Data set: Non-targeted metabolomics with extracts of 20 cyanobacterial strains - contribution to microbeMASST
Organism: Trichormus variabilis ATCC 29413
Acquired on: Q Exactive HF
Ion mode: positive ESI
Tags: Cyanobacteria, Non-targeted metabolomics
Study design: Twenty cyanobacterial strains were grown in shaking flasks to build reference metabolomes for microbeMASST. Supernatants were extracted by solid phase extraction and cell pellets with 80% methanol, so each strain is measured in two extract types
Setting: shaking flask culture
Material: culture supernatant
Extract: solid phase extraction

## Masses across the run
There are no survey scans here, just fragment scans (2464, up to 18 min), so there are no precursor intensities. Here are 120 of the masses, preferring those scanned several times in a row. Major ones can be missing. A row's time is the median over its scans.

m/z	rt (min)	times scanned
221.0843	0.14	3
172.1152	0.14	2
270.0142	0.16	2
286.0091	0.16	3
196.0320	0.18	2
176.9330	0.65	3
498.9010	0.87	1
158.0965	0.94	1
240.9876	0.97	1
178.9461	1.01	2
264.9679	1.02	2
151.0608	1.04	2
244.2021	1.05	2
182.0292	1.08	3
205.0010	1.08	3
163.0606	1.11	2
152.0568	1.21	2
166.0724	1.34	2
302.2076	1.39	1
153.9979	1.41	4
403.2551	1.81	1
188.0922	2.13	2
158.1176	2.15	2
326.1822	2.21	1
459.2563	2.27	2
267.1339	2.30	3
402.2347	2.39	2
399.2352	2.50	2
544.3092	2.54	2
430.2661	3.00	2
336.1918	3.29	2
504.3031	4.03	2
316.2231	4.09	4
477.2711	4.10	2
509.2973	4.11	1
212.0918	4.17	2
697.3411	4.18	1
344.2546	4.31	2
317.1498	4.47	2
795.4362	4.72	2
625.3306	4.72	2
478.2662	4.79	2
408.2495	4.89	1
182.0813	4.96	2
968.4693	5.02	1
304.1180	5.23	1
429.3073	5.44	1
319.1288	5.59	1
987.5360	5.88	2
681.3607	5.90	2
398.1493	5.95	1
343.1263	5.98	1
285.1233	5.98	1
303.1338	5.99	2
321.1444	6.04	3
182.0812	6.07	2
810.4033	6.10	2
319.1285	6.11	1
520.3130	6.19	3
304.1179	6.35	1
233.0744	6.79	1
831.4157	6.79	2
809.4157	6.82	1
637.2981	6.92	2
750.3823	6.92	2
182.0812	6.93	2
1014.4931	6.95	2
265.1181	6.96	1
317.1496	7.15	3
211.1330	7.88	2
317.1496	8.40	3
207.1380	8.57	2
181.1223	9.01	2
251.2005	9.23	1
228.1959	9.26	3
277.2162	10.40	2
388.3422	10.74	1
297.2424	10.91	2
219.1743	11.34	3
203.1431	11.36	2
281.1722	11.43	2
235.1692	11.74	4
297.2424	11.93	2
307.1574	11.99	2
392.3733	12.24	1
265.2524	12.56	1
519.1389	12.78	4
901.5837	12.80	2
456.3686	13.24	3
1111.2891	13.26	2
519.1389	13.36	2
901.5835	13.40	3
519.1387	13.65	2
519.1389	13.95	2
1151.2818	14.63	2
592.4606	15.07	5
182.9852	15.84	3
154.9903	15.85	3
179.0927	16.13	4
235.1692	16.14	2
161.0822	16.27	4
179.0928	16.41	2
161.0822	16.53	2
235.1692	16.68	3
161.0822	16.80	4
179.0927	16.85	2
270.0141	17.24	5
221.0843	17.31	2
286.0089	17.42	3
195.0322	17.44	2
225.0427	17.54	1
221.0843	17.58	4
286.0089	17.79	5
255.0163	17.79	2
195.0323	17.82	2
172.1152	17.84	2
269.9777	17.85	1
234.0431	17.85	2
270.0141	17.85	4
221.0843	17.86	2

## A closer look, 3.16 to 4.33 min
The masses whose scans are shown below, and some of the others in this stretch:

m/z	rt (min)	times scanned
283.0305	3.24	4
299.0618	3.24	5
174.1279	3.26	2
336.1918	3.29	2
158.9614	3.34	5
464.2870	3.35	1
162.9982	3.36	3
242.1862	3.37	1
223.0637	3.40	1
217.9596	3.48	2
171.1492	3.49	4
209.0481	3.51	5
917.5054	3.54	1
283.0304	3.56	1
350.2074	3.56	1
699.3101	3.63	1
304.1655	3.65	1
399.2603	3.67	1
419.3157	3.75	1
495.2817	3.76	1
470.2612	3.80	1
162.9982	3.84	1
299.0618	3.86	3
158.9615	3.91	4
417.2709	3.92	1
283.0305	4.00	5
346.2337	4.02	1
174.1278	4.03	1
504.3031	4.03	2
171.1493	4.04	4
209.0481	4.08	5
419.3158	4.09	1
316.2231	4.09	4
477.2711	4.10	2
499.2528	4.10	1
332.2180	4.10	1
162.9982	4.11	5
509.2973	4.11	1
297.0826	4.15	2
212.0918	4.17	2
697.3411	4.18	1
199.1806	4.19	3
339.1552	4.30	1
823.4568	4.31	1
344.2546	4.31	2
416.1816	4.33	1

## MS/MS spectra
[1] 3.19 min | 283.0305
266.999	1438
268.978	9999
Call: Likely inorganic or metal-containing ion.

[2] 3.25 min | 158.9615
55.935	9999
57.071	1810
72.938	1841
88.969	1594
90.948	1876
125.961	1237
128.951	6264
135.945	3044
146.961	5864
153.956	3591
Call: Likely salt cluster ion.

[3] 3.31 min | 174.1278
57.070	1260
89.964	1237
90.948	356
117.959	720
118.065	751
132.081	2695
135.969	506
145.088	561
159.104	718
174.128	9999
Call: [M+H]+ of C12H15N; best candidate, uncertain: 2,2,4-Trimethyl-1,2-dihydroquinoline, CC1=CC(C)(C)Nc2ccccc21.
Possible structures for C12H15N [M+H]+ (probability): 2,2,4-Trimethyl-1,2-dihydroquinoline, CC1=CC(C)(C)Nc2ccccc21, p=0.60; 3-tert-butyl-1H-indole, CC(C)(C)c1c[nH]c2ccccc12, p=0.06; 2-tert-butyl-3H-indole, CC(C)(C)C1=Nc2ccccc2C1, p=0.04; something else, p=0.30
Fragment ions: 57.070 C4H9+; 118.065 C8H8N+ (loss of C4H8); 132.081 C9H10N+ (loss of C3H6); 145.088 C10H11N+•; 159.104 C11H13N+•; 174.128 C12H16N+ precursor

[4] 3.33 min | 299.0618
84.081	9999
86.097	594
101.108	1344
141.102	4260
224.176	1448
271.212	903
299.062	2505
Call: Candidate ion formulas, none certain: C13H16ClN2O2S+, score 0.73. If right, neutral C13H15ClN2O2S, [M+H]+. Under C13H16ClN2O2S+: assigned product ions: 141.102 C7H13N2O+, 101.108 C5H13N2+, 86.097 C5H12N+, 84.081 C5H10N+.

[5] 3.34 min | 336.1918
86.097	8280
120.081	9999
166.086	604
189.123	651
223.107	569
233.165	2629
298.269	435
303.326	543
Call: [M+H]+ of C17H25N3O4; a weak lead is Leu-Phe-Gly, CC(C)CC(N)C(=O)NC(Cc1ccccc1)C(=O)NCC(=O)O or something close to it. Class: Polypeptides.
Possible structures for C17H25N3O4 [M+H]+ (probability): Leu-Phe-Gly, CC(C)CC(N)C(=O)NC(Cc1ccccc1)C(=O)NCC(=O)O, p=0.38; Ile-Phe-Gly, CCC(C)C(N)C(=O)NC(Cc1ccccc1)C(=O)NCC(=O)O, p=0.07; something else, p=0.55
Fragment ions: 86.097 C5H12N+; 120.081 C8H10N+; 166.086 C9H12NO2+; 189.123 C8H17N2O3+; 223.107 C11H15N2O3+; 233.165 C14H21N2O+

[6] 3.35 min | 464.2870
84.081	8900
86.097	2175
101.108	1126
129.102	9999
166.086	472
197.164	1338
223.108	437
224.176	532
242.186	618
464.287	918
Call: Ion formula C23H38N5O5+; adduct and structure open. Class: Polypeptides.
Fragment ions: 84.081 C5H10N+; 86.097 C5H12N+; 101.108 C5H13N2+; 129.102 C6H13N2O+; 166.086 C9H12NO2+; 197.164 C11H21N2O+; 223.108 C11H15N2O3+; 224.176 C12H22N3O+; 464.287 C23H38N5O5+ precursor

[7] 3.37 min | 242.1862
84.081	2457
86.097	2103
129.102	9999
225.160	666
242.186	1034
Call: Ion formula C12H24N3O2+; adduct and structure open. Class: Carboxylic acids and derivatives.
Possible structures (probability): isoleucyl-lysine, CCC(C)C(N)C(=O)NC(CCCCN)C(=O)O as [M+H-H2O]+, p=0.05; 3-(4-aminobutyl)-6-(2-methylpropyl)piperazine-2,5-dione, CC(C)CC1NC(=O)C(CCCCN)NC1=O as [M+H]+, p=0.05; something else, p=0.90
Fragment ions: 84.081 C5H10N+; 86.097 C5H12N+; 129.102 C6H13N2O+; 225.160 C12H21N2O2+ (loss of NH3); 242.186 C12H24N3O2+ precursor

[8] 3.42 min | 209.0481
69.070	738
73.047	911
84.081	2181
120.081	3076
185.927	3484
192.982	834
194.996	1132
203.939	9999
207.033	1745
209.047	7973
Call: Likely inorganic or metal-containing ion.

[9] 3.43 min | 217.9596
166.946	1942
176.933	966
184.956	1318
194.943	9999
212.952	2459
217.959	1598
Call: Likely inorganic or metal-containing ion.

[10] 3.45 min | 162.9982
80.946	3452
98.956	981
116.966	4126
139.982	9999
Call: Likely inorganic or metal-containing ion.

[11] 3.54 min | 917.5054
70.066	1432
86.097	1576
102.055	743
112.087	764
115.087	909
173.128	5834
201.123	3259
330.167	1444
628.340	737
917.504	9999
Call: Fragments with one fitting formula: 173.128 C8H17N2O2+, 115.087 C5H11N2O+, 112.087 C5H10N3+, 102.055 C4H8NO2+, 86.097 C5H12N+, 70.066 C4H8N+. Commonly read as 86.097 (leucine or isoleucine immonium), 70.066 (proline immonium), though other structures fit.

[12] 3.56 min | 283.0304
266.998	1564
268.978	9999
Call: Likely inorganic or metal-containing ion.

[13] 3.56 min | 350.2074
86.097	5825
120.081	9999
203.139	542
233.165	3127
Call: [M+H]+ of C18H27N3O4; a weak lead is Phe-Ile-Ala, CCC(C)C(NC(=O)C(N)Cc1ccccc1)C(=O)NC(C)C(=O)O or something close to it. Class: Polypeptides.
Possible structures for C18H27N3O4 [M+H]+ (probability): Phe-Ile-Ala, CCC(C)C(NC(=O)C(N)Cc1ccccc1)C(=O)NC(C)C(=O)O, p=0.07; Leu-Phe-Ala, CC(C)CC(N)C(=O)NC(Cc1ccccc1)C(=O)NC(C)C(=O)O, p=0.06; Ile-Phe-Ala, CCC(C)C(N)C(=O)NC(Cc1ccccc1)C(=O)NC(C)C(=O)O, p=0.04; Phe-Ala-Ile, CCC(C)C(NC(=O)C(C)NC(=O)C(N)Cc1ccccc1)C(=O)O, p=0.03; something else, p=0.80
Fragment ions: 86.097 C5H12N+; 120.081 C8H10N+; 203.139 C9H19N2O3+; 233.165 C14H21N2O+

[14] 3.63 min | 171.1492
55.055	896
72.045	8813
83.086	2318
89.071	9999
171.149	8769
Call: Ion C9H19N2O+, likely [M+H]+ of C9H18N2O; structure open.
Possible structures for C9H18N2O [M+H]+ (probability): 3-Cyclohexyl-1,1-dimethylurea, CN(C)C(=O)NC1CCCCC1, p=0.28; something else, p=0.72
Fragment ions: 55.055 C4H7+; 72.045 C3H6NO+ (loss of C6H13N); 83.086 C6H11+ (loss of C3H8N2O); 89.071 C3H9N2O+ (loss of C6H10); 171.149 C9H19N2O+ precursor

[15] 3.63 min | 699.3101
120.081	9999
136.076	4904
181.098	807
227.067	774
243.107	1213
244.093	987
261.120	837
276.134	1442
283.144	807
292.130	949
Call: Tentative composition C32H43N8O10+.
Possible structures for C32H42N8O10 [M+H]+ (probability): CC(NC(=O)C(C)NC(=O)C(Cc1ccc(O)cc1)NC(=O)C(N)CC(N)=O)C(=O)NC(Cc1ccccc1)C(=O)NC(CC(N)=O)C(=O)O, p=0.05; NC(=O)CCC(NC(=O)C(CC(N)=O)NC(=O)C(CCC(N)=O)NC(=O)C(Cc1ccc(O)cc1)NC(=O)C(N)Cc1ccccc1)C(=O)O (in silico), p=0.05; CC(NC(=O)C(CC(N)=O)NC(=O)C(CCC(N)=O)NC(=O)C(Cc1ccccc1)NC(=O)CNC(=O)C(N)Cc1ccc(O)cc1)C(=O)O, p=0.05; something else, p=0.85
Fragment ions: 120.081 C8H10N+; 136.076 C8H10NO+; 181.098 C9H13N2O2+; 227.067 C9H11N2O5+; 243.107 C8H19O8+; 244.093 C9H14N3O5+; 261.120 C9H17N4O5+; 276.134 C14H18N3O3+; 283.144 C17H19N2O2+; 292.130 C14H18N3O4+

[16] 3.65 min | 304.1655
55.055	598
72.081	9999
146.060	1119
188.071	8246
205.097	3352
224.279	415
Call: Neutral formula C16H21N3O3 ([M+H]+); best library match Val-trp, SMILES C(=O)(NC(Cc1c[nH]c2ccccc12)C(=O)O)C(N)C(C)C. Belongs to Organic acids and derivatives > Carboxylic acids and derivatives.
Fragment ions: 55.055 C4H7+; 72.081 C4H10N+ valine immonium; 146.060 C9H8NO+; 188.071 C11H10NO2+; 205.097 C11H13N2O2+ (loss of C5H9NO)

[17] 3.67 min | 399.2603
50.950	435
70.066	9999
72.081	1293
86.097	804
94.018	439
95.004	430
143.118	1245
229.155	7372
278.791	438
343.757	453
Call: [M+H]+ of C19H34N4O5; a weak lead is CCC(C)C(NC(=O)C1CCCN1C(=O)C(NC(=O)C(C)N)C(C)C)C(=O)O or something close to it.
Possible structures for C19H34N4O5 [M+H]+ (probability): CCC(C)C(NC(=O)C1CCCN1C(=O)C(NC(=O)C(C)N)C(C)C)C(=O)O, p=0.36; CC(C)CC(NC(=O)C1CCCN1C(=O)C(NC(=O)C(C)N)C(C)C)C(=O)O (in silico), p=0.03; something else, p=0.61
Fragment ions: 70.066 C4H8N+; 72.081 C4H10N+; 86.097 C5H12N+; 143.118 C7H15N2O+; 229.155 C11H21N2O3+

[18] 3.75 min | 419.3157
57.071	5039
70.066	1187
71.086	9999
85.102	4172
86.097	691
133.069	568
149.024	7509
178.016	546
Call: Fragments with one fitting formula: 86.097 C5H12N+, 85.102 C6H13+, 71.086 C5H11+.

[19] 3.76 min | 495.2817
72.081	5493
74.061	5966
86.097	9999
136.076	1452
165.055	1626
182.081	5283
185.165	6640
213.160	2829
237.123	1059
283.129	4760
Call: Ion C24H39N4O7+, likely [M+H]+ of C24H38N4O7; structure open. Class: Polypeptides.
Fragment ions: 72.081 C4H10N+; 74.061 C3H8NO+; 86.097 C5H12N+; 136.076 C8H10NO+; 165.055 C9H9O3+; 182.081 C9H12NO3+; 185.165 C10H21N2O+; 213.160 C11H21N2O2+; 237.123 C12H17N2O3+; 283.129 C13H19N2O5+

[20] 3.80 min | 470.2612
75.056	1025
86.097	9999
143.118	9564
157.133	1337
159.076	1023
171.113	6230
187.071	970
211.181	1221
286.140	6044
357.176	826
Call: Ion C21H36N5O7+, likely [M+H]+ of C21H35N5O7; structure open. Class: Carboxylic acids and derivatives.
Fragment ions: 75.056 C2H7N2O+; 86.097 C5H12N+; 143.118 C7H15N2O+; 157.133 C8H17N2O+; 159.076 C6H11N2O3+; 171.113 C8H15N2O2+; 187.071 C7H11N2O4+; 211.181 C12H23N2O+; 286.140 C12H20N3O5+

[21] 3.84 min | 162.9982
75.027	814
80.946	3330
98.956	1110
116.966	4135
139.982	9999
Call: Likely inorganic or metal-containing ion.

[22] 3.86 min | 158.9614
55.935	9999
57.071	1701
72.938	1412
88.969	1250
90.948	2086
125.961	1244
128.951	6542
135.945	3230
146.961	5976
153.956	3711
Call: Likely salt cluster ion.

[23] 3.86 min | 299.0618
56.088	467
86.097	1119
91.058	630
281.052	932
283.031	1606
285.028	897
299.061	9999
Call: Likely metal adduct ion.

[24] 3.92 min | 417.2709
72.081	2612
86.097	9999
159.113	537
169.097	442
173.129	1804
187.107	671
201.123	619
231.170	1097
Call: Ion C19H37N4O6+, likely [M+H]+ of C19H36N4O6; structure open.
Fragment ions: 72.081 C4H10N+; 86.097 C5H12N+; 159.113 C7H15N2O2+; 169.097 C8H13N2O2+; 173.129 C8H17N2O2+; 187.107 C8H15N2O3+; 231.170 C11H23N2O3+

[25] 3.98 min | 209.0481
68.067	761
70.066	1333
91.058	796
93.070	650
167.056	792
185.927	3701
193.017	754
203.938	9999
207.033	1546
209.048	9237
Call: Likely inorganic or metal-containing ion.

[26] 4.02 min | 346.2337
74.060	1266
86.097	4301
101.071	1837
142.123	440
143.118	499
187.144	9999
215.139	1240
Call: [M+H]+ of C16H31N3O5; a weak lead is Thr-Ile-Leu, CCC(C)C(NC(=O)C(N)C(C)O)C(=O)NC(CC(C)C)C(=O)O or something close to it. Class: Polypeptides.
Possible structures for C16H31N3O5 [M+H]+ (probability): Thr-Ile-Leu, CCC(C)C(NC(=O)C(N)C(C)O)C(=O)NC(CC(C)C)C(=O)O, p=0.09; Thr-Ile-Ile, CCC(C)C(NC(=O)C(NC(=O)C(N)C(C)O)C(C)CC)C(=O)O, p=0.05; Thr-Leu-Leu, CC(C)CC(NC(=O)C(CC(C)C)NC(=O)C(N)C(C)O)C(=O)O, p=0.05; Thr-Leu-Ile, CCC(C)C(NC(=O)C(CC(C)C)NC(=O)C(N)C(C)O)C(=O)O, p=0.04; something else, p=0.77
Fragment ions: 74.060 C3H8NO+; 86.097 C5H12N+; 101.071 C4H9N2O+; 142.123 C8H16NO+; 143.118 C7H15N2O+; 187.144 C9H19N2O2+; 215.139 C10H19N2O3+

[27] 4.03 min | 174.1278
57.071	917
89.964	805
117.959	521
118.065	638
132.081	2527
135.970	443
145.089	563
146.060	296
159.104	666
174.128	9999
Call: [M+H]+ of C12H15N; best candidate, uncertain: 2,2,4-Trimethyl-1,2-dihydroquinoline, CC1=CC(C)(C)Nc2ccccc21.
Possible structures for C12H15N [M+H]+ (probability): 2,2,4-Trimethyl-1,2-dihydroquinoline, CC1=CC(C)(C)Nc2ccccc21, p=0.59; 3-tert-butyl-1H-indole, CC(C)(C)c1c[nH]c2ccccc12, p=0.06; 2-tert-butyl-3H-indole, CC(C)(C)C1=Nc2ccccc2C1, p=0.04; something else, p=0.31
Fragment ions: 57.071 C4H9+; 118.065 C8H8N+ (loss of C4H8); 132.081 C9H10N+ (loss of C3H6); 145.089 C10H11N+•; 159.104 C11H13N+•; 174.128 C12H16N+ precursor

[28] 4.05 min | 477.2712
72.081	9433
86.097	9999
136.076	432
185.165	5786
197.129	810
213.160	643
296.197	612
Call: Ion C24H37N4O6+, likely [M+H]+ of C24H36N4O6; structure open. Class: Carboxylic acids and derivatives.
Fragment ions: 72.081 C4H10N+; 86.097 C5H12N+; 136.076 C8H10NO+; 185.165 C10H21N2O+; 197.129 C10H17N2O2+; 213.160 C11H21N2O2+; 296.197 C15H26N3O3+

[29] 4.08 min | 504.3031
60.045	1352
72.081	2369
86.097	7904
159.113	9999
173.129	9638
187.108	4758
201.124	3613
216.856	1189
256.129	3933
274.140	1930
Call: Ion C22H42N5O8+, likely [M+H]+ of C22H41N5O8; structure open.
Fragment ions: 60.045 C2H6NO+; 72.081 C4H10N+; 86.097 C5H12N+; 159.113 C7H15N2O2+; 173.129 C8H17N2O2+; 187.108 C8H15N2O3+; 201.124 C9H17N2O3+; 256.129 C11H18N3O4+; 274.140 C11H20N3O5+

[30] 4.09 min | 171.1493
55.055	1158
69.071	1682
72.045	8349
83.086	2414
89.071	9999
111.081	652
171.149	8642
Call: [M+H]+ of C9H18N2O; a weak lead is 3-Cyclohexyl-1,1-dimethylurea, CN(C)C(=O)NC1CCCCC1 or something close to it.
Possible structures for C9H18N2O [M+H]+ (probability): 3-Cyclohexyl-1,1-dimethylurea, CN(C)C(=O)NC1CCCCC1, p=0.30; something else, p=0.70
Fragment ions: 55.055 C4H7+; 69.071 C5H9+; 72.045 C3H6NO+ (loss of C6H13N); 83.086 C6H11+ (loss of C3H8N2O); 89.071 C3H9N2O+ (loss of C6H10); 111.081 C7H11O+ (loss of C2H8N2); 171.149 C9H19N2O+ precursor

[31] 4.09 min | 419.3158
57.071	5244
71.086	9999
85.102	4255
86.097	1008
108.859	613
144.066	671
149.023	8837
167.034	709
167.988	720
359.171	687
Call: C26H43O4+ fits the precursor's mass; [M+H]+ of C26H42O4. Structure not assigned.
Fragment ions: 57.071 C4H9+; 71.086 C5H11+; 85.102 C6H13+; 149.023 C8H5O3+; 167.034 C8H7O4+

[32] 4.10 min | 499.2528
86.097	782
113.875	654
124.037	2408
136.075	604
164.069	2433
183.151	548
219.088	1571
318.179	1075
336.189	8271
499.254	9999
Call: Comes out with scan 28, and together they fit one molecule, C24H36N4O6, as [M+H]+ there and [M+Na]+ here. So this ion is probably C24H36N4NaO6+.
Fragment ions: 86.097 C5H12N+; 124.037 C4H7NNaO2+; 164.069 C7H11NNaO2+; 219.088 C10H11N4O2+; 336.189 C15H27N3NaO4+; 499.254 C24H36N4NaO6+ precursor

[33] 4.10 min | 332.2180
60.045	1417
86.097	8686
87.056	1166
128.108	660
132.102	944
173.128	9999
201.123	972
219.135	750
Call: Ion C15H30N3O5+, likely [M+H]+ of C15H29N3O5; structure open. Class: Carboxylic acids and derivatives.
Possible structures for C15H29N3O5 [M+H]+ (probability): Ser-Ile-Ile, CCC(C)C(NC(=O)C(NC(=O)C(N)CO)C(C)CC)C(=O)O, p=0.16; Ser-Ile-Leu, CCC(C)C(NC(=O)C(N)CO)C(=O)NC(CC(C)C)C(=O)O, p=0.10; Ser-Leu-Leu, CC(C)CC(NC(=O)C(CC(C)C)NC(=O)C(N)CO)C(=O)O, p=0.04; Ser-Leu-Ile, CCC(C)C(NC(=O)C(CC(C)C)NC(=O)C(N)CO)C(=O)O, p=0.04; something else, p=0.66
Fragment ions: 60.045 C2H6NO+; 86.097 C5H12N+; 87.056 C3H7N2O+; 128.108 C7H14NO+; 132.102 C6H14NO2+; 173.128 C8H17N2O2+; 219.135 C9H19N2O4+

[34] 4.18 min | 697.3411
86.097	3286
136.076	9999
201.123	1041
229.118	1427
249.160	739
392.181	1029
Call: Fragments with one fitting formula: 136.076 C8H10NO+, 86.097 C5H12N+. Commonly read as 136.076 (tyrosine immonium), 86.097 (leucine or isoleucine immonium), though other structures fit.

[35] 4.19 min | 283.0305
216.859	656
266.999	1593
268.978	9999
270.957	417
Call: Likely inorganic or metal-containing ion.

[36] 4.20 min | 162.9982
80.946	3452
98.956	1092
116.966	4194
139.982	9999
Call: Likely inorganic or metal-containing ion.

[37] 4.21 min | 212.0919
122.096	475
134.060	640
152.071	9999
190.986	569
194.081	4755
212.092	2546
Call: Ion C10H14NO4+, likely [M+H]+ of C10H13NO4; structure open.
Possible structures for C10H13NO4 [M+H]+ (probability): CC(=O)OCc1c(CO)cnc(C)c1O, p=0.08; CC(=O)OCc1cnc(C)c(O)c1CO (in silico), p=0.03; something else, p=0.89
Fragment ions: 122.096 C8H12N+ (loss of C2H2O4); 134.060 C8H8NO+ (loss of C2H6O3); 152.071 C8H10NO2+ (loss of C2H4O2); 194.081 C10H12NO3+ (loss of H2O); 212.092 C10H14NO4+ precursor

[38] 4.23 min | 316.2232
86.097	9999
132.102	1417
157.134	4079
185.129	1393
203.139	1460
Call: Ion C15H30N3O4+, likely [M+H]+ of C15H29N3O4; structure open.
Possible structures for C15H29N3O4 [M+H]+ (probability): Leu-Ala-Leu, CC(C)CC(N)C(=O)NC(C)C(=O)NC(CC(C)C)C(=O)O, p=0.13; something else, p=0.87
Fragment ions: 86.097 C5H12N+; 132.102 C6H14NO2+; 157.134 C8H17N2O+; 185.129 C9H17N2O2+; 203.139 C9H19N2O3+

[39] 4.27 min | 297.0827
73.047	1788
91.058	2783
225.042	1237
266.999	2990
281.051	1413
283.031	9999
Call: Probably not a sample metabolite as such: iron adduct ion, FeC10H25O4S+.

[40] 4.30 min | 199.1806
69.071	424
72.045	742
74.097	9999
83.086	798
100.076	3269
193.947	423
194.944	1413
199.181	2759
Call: Ion C11H23N2O+, likely [M+H]+ of C11H22N2O; structure open. Class: Organic carbonic acids and derivatives.
Possible structures for C11H22N2O [M+H]+ (probability): 3-cyclohexyl-1,1-diethylurea, CCN(CC)C(=O)NC1CCCCC1, p=0.20; something else, p=0.80
Fragment ions: 69.071 C5H9+; 72.045 C3H6NO+; 74.097 C4H12N+; 83.086 C6H11+; 100.076 C5H10NO+ (loss of C6H13N); 199.181 C11H23N2O+ precursor

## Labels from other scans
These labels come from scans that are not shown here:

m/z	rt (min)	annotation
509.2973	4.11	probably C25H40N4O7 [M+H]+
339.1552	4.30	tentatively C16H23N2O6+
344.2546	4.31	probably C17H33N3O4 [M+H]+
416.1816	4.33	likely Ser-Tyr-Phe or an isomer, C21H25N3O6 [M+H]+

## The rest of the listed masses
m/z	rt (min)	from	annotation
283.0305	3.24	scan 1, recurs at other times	probably an inorganic or metal-containing ion (perhaps background, or a peak's tail)
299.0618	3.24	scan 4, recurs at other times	unknown (perhaps background, or a peak's tail)
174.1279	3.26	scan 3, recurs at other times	tentatively 2,2,4-Trimethyl-1,2-dihydroquinoline, C12H15N [M+H]+, usually a lab contaminant (perhaps background, or a peak's tail)
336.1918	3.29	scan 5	tentatively Leu-Phe-Gly or an isomer, C17H25N3O4 [M+H]+
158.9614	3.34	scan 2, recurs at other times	probably a salt cluster ion (perhaps background, or a peak's tail)
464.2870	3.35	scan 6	C23H38N5O5+
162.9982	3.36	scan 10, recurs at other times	probably an inorganic or metal-containing ion (perhaps background, or a peak's tail)
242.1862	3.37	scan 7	C12H24N3O2+
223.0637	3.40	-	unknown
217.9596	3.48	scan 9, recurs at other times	probably an inorganic or metal-containing ion (perhaps background, or a peak's tail)
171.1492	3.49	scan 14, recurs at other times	probably C9H18N2O [M+H]+ (perhaps background, or a peak's tail)
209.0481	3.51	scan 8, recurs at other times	probably an inorganic or metal-containing ion (perhaps background, or a peak's tail)
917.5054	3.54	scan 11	unknown
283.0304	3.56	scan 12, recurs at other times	probably an inorganic or metal-containing ion (perhaps background, or a peak's tail)
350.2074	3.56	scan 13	tentatively Phe-Ile-Ala or an isomer, C18H27N3O4 [M+H]+
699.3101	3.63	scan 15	tentatively C32H43N8O10+
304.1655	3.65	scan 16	putatively Val-trp, C16H21N3O3 [M+H]+
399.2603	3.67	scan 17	tentatively CCC(C)C(NC(=O)C1CCCN1C(=O)C(NC(=O)C(C)N)C(C)C)C(=O)O or an isomer, C19H34N4O5 [M+H]+
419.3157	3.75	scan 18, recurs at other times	unknown (perhaps background, or a peak's tail)
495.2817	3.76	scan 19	probably C24H38N4O7 [M+H]+
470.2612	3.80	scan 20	probably C21H35N5O7 [M+H]+
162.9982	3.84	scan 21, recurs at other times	probably an inorganic or metal-containing ion (perhaps background, or a peak's tail)
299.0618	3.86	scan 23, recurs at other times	probably a metal adduct ion (perhaps background, or a peak's tail)
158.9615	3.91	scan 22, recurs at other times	probably a salt cluster ion (perhaps background, or a peak's tail)
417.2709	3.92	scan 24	probably C19H36N4O6 [M+H]+
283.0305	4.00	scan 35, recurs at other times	probably an inorganic or metal-containing ion (perhaps background, or a peak's tail)
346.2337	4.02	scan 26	tentatively Thr-Ile-Leu or an isomer, C16H31N3O5 [M+H]+
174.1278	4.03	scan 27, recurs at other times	tentatively 2,2,4-Trimethyl-1,2-dihydroquinoline, C12H15N [M+H]+, usually a lab contaminant (perhaps background, or a peak's tail)
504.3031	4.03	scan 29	probably C22H41N5O8 [M+H]+
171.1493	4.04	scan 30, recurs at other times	tentatively 3-Cyclohexyl-1,1-dimethylurea or an isomer, C9H18N2O [M+H]+ (perhaps background, or a peak's tail)
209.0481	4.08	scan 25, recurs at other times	probably an inorganic or metal-containing ion (perhaps background, or a peak's tail)
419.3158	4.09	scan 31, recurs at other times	probably C26H42O4 [M+H]+ (perhaps background, or a peak's tail)
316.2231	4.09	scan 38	probably C15H29N3O4 [M+H]+
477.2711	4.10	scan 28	probably C24H36N4O6 [M+H]+
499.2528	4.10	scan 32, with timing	probably [M+Na]+ of the molecule that gives 477.2711 (C24H36N4O6)
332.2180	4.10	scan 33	probably C15H29N3O5 [M+H]+
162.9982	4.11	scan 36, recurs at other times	probably an inorganic or metal-containing ion (perhaps background, or a peak's tail)
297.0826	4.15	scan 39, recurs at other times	probably an iron adduct ion (perhaps background, or a peak's tail)
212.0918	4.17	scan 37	probably C10H13NO4 [M+H]+
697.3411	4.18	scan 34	unknown
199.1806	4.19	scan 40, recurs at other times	probably C11H22N2O [M+H]+ (perhaps background, or a peak's tail)
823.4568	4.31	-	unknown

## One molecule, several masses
- At 4.10 min, 2 masses probably come from one molecule, C24H36N4O6: 477.2711 [M+H]+ and 499.2528 [M+Na]+.